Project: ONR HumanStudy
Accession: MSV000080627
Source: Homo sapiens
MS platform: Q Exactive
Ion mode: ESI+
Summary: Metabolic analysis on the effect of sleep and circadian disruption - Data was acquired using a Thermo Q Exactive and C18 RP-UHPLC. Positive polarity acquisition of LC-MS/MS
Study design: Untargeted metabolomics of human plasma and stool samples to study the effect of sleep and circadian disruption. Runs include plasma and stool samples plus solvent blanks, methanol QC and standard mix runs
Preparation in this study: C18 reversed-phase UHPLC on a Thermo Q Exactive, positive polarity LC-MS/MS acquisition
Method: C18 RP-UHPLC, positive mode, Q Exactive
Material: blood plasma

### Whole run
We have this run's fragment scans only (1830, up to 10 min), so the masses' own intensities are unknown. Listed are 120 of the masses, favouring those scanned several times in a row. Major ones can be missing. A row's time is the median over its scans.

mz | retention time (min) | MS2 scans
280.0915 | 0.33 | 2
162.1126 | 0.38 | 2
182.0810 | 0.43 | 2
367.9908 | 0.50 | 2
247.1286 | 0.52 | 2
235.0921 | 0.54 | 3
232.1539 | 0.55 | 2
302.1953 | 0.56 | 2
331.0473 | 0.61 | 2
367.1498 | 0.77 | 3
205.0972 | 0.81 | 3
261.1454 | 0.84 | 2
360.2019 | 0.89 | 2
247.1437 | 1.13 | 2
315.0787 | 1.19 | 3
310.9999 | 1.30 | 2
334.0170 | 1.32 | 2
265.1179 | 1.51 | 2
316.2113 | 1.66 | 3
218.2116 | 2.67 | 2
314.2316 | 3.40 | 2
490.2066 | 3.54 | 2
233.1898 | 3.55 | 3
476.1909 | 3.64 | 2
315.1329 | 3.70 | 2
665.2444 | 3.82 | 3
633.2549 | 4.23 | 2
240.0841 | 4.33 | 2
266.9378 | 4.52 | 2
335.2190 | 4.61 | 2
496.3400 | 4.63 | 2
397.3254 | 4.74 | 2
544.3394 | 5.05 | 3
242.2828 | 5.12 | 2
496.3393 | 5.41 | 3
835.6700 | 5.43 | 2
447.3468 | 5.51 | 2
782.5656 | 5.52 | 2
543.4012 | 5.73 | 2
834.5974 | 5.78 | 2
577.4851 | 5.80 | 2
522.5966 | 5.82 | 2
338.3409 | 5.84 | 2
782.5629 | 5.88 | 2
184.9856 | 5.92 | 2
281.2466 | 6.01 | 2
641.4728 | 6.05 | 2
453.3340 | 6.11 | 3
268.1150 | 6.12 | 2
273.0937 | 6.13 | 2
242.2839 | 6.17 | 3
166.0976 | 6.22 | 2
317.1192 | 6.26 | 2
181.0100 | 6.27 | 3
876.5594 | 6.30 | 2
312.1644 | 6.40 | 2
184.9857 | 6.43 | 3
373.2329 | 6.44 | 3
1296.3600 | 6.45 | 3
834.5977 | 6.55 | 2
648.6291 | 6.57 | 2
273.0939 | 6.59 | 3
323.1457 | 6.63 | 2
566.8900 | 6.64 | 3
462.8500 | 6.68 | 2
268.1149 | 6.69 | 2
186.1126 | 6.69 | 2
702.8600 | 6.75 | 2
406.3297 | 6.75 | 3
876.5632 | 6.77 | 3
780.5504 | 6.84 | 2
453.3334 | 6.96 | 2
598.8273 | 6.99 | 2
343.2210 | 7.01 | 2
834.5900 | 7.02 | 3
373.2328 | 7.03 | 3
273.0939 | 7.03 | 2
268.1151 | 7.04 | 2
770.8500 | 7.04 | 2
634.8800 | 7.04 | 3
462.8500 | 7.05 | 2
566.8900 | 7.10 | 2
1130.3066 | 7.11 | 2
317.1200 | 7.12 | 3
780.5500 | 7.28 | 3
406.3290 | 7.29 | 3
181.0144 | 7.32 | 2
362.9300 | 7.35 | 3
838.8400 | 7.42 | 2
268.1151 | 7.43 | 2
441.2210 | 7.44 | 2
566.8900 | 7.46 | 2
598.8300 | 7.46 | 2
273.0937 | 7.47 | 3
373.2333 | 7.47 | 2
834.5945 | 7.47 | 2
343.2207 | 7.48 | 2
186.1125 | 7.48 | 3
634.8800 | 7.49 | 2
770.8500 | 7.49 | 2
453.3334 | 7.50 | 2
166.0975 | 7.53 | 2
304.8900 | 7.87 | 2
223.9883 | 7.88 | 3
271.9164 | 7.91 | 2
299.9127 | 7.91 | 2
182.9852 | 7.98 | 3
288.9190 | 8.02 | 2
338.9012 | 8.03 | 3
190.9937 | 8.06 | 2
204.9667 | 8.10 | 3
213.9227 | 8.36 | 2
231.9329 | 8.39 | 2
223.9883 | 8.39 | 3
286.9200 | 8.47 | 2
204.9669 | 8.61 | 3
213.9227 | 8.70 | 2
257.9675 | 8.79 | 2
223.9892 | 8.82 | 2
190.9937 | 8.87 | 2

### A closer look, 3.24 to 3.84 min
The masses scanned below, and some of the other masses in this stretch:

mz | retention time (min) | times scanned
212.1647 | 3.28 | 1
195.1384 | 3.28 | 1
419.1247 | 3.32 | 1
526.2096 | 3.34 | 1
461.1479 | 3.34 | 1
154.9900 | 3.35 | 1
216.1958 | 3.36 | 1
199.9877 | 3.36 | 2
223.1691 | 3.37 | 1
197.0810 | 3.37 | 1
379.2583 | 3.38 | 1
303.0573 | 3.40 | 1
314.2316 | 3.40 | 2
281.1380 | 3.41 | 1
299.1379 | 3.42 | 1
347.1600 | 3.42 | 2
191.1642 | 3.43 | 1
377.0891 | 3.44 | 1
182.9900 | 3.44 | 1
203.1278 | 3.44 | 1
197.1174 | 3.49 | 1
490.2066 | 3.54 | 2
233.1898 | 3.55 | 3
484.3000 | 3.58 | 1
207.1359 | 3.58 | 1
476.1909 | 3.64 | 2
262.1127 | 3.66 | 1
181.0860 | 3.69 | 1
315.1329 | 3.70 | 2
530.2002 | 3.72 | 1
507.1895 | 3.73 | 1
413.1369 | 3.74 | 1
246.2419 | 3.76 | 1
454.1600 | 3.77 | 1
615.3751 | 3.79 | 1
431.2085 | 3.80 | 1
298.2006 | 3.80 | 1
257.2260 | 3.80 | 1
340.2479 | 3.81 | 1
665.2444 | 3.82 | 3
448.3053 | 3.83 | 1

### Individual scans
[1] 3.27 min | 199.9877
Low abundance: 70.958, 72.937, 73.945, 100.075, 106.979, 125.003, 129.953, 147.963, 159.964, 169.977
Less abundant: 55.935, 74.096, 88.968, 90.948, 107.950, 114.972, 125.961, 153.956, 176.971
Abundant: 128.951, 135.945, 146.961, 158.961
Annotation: Reads as inorganic or metal-containing ion.

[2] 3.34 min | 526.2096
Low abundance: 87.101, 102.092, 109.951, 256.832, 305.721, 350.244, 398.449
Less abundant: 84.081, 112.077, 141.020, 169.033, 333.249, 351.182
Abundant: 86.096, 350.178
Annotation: Neutral losses: C6H8O6 to 350.178. Small ions: 86.096 C5H12N+, 84.081 C5H10N+. Possible markers: 86.096 (leucine or isoleucine immonium). Candidate ion formulas, none certain: C25H36NO9S+ 0.12. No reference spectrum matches.

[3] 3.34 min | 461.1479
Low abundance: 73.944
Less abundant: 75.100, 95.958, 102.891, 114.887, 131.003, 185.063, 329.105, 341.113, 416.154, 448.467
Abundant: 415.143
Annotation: Neutral losses: CH2O2 to 415.143. Candidate ion formulas, none certain: C21H25N4O6S+ 0.26; C20H31O8P2+ 0.18. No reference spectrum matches.

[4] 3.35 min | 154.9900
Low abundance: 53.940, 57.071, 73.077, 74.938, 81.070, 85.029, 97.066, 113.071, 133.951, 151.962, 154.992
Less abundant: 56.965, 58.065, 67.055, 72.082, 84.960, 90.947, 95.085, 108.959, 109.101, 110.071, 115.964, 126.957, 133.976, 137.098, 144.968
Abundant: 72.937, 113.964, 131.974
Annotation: Reads as inorganic or metal-containing ion. This scan alone may not settle the call.

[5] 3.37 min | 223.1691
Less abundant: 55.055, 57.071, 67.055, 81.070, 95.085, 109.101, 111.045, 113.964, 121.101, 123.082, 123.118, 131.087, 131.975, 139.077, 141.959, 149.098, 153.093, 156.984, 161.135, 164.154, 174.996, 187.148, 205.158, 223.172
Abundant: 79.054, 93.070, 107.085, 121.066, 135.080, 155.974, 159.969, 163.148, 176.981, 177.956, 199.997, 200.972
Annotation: Ion formula C14H23O2+; adduct and structure open.

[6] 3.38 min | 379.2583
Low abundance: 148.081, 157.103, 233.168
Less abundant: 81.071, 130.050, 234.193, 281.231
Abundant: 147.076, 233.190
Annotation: Candidate ion formulas, none certain: C21H35N2O4+ 0.70. Top candidate: [M+H]+ of C21H34N2O4. If C21H35N2O4+: assigned ions: 233.190 C16H25O+, 147.076 C5H11N2O3+, 130.050 C5H8NO3+, 81.071 C6H9+. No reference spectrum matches.

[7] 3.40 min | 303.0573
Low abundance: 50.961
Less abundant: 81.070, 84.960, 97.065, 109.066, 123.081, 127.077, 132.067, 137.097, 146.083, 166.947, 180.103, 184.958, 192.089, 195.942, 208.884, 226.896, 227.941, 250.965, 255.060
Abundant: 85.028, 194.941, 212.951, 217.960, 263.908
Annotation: Reads as inorganic or metal-containing ion.

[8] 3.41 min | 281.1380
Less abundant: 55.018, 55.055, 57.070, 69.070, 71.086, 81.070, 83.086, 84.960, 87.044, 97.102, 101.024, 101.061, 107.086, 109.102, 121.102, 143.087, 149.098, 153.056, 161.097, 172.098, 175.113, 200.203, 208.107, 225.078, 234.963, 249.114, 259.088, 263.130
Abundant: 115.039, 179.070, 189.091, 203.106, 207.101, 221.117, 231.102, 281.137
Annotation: Best ion formula, uncertain: C15H21O5+.
Peak assignments: 281.137 C15H21O5+ precursor; 231.102 C14H15O3+; 221.117 C13H17O3+; 207.101 C12H15O3+; 203.106 C13H15O2+; 189.091 C12H13O2+; 179.070 C10H11O3+; 161.097 C11H13O+; 115.039 C5H7O3+; 109.102 C8H13+; 107.086 C8H11+; 101.061 C5H9O2+; 101.024 C4H5O3+; 97.102 C7H13+; 87.044 C4H7O2+; 83.086 C6H11+; 81.070 C6H9+; 71.086 C5H11+; 69.070 C5H9+; 57.070 C4H9+; 55.055 C4H7+; 55.018 C3H3O+

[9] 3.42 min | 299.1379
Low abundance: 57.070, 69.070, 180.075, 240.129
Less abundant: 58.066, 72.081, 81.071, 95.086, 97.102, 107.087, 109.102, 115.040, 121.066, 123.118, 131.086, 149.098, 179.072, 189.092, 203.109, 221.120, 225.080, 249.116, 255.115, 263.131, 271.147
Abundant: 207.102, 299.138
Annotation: Best ion formula, uncertain: C17H19N2O3+. This scan alone may not settle the call.
Peak assignments: 299.138 C17H19N2O3+ precursor; 225.080 C14H11NO2+•; 221.120 C16H15N+•; 207.102 C12H15O3+; 189.092 C12H13O2+; 179.072 C13H9N+•; 131.086 C10H11+; 123.118 C9H15+; 121.066 C8H9O+; 115.040 C5H7O3+; 109.102 C8H13+; 107.087 C8H11+; 97.102 C7H13+; 95.086 C7H11+; 81.071 C6H9+; 72.081 C4H10N+; 69.070 C5H9+; 58.066 C3H8N+; 57.070 C4H9+

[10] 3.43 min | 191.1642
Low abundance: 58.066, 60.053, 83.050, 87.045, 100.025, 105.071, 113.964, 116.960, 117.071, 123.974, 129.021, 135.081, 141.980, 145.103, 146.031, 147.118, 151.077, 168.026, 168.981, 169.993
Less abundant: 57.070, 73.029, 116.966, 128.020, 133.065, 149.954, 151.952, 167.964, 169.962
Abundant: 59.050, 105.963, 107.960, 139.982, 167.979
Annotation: Best ion formula, uncertain: C10H23O3+. Much of the strong signal is not assigned to this ion.

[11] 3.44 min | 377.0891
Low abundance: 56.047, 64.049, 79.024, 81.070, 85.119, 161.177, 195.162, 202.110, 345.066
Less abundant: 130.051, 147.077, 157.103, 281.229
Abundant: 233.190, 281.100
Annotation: Ion formula C14H18N4NaO5S+; adduct and structure open. Another ion of the same compound would help confirm this. Much of the strong signal is not assigned to this ion.

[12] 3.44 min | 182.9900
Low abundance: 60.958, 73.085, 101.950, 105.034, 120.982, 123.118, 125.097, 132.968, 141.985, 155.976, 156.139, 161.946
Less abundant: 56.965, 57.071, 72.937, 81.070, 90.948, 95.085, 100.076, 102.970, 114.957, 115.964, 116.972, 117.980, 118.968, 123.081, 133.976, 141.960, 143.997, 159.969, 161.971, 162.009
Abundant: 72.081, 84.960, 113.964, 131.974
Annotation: Reads as inorganic or metal-containing ion.

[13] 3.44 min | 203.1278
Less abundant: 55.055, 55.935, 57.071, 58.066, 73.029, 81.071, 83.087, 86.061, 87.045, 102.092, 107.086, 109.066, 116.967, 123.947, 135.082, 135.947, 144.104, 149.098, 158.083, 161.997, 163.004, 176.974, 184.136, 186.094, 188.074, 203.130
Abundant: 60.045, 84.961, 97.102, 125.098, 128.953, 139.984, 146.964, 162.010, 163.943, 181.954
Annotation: Ion formula C10H19O4+; adduct and structure open. This scan alone may not settle the call. Much of the strong signal is not assigned to this ion.

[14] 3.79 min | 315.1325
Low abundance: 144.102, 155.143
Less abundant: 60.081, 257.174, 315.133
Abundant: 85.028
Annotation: Best ion formula, uncertain: C17H19N2O4+. This scan alone may not settle the call.
Peak assignments: 315.133 C17H19N2O4+ precursor; 85.028 C4H5O2+; 60.081 C3H10N+
Structure candidates for C17H18N2O4 [M+H]+, most likely first: C=CC1=C(C)C(=O)NC1=Cc1[nH]c(C=O)c(CCC(=O)O)c1C, p=0.10; C=CC1=C(C)C(=Cc2[nH]c(C=O)c(CCC(=O)O)c2C)NC1=O, p=0.09; other, p=0.81

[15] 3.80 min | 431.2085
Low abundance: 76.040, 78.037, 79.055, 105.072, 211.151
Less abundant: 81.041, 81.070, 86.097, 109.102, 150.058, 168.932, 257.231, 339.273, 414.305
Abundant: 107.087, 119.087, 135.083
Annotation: Ion formula C24H31O7+; adduct and structure open. This scan alone may not settle the call. Much of the strong signal is not assigned to this ion.

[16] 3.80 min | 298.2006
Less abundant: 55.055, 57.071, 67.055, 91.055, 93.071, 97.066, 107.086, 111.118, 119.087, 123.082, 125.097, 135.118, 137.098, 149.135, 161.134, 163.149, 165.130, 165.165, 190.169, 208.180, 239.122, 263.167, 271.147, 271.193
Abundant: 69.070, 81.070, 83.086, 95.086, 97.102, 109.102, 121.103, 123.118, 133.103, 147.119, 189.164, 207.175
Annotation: Best ion formula, uncertain: C16H28NO4+.
Peak assignments: 207.175 C14H23O+; 189.164 C14H21+; 165.165 C12H21+; 163.149 C12H19+; 135.118 C10H15+; 111.118 C8H15+; 107.086 C8H11+; 97.102 C7H13+; 97.066 C6H9O+; 95.086 C7H11+; 93.071 C7H9+; 91.055 C7H7+; 83.086 C6H11+; 81.070 C6H9+; 69.070 C5H9+; 67.055 C5H7+; 57.071 C4H9+; 55.055 C4H7+

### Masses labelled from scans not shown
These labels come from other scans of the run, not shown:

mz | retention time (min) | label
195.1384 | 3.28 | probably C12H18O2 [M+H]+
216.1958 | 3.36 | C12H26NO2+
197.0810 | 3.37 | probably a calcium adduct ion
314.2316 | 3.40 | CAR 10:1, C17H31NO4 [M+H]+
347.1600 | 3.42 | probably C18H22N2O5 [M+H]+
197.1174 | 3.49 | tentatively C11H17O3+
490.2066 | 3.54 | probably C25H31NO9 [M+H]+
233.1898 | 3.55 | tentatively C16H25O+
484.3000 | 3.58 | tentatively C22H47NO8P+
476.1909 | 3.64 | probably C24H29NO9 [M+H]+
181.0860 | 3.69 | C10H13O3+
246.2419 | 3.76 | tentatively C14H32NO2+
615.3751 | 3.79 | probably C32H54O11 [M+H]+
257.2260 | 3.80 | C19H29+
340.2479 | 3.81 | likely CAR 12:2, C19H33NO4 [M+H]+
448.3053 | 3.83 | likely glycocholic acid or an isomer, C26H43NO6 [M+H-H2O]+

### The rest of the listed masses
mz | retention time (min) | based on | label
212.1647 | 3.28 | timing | probably [M+NH4]+ of the molecule that gives 195.1384 (C12H18O2)
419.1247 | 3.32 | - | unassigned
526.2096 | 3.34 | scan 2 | unassigned
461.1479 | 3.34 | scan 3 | unassigned
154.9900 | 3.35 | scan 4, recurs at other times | probably an inorganic or metal-containing ion (perhaps background, or a peak's tail)
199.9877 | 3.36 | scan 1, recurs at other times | probably an inorganic or metal-containing ion (perhaps background, or a peak's tail)
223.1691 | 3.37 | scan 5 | probably C14H23O2+
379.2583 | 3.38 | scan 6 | unassigned
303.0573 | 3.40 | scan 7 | probably an inorganic or metal-containing ion
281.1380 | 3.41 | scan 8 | tentatively C15H21O5+
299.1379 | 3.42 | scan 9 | tentatively C17H19N2O3+
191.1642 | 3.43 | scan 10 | tentatively C10H23O3+ (the spectrum may be mixed)
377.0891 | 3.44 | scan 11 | probably C14H18N4NaO5S+ (the spectrum may be mixed)
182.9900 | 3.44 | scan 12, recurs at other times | probably an inorganic or metal-containing ion (perhaps background, or a peak's tail)
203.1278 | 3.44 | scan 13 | probably C10H19O4+ (the spectrum may be mixed)
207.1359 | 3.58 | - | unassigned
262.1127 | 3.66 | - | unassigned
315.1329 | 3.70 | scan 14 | tentatively C17H19N2O4+
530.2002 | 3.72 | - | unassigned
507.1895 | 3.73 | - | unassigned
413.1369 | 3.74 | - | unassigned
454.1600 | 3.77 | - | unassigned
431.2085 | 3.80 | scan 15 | probably C24H31O7+ (the spectrum may be mixed)
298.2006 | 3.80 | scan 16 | tentatively C16H28NO4+
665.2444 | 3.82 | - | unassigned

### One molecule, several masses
- At 3.28 min, 2 masses probably come from one molecule, C12H18O2: 195.1384 [M+H]+ and 212.1647 [M+NH4]+.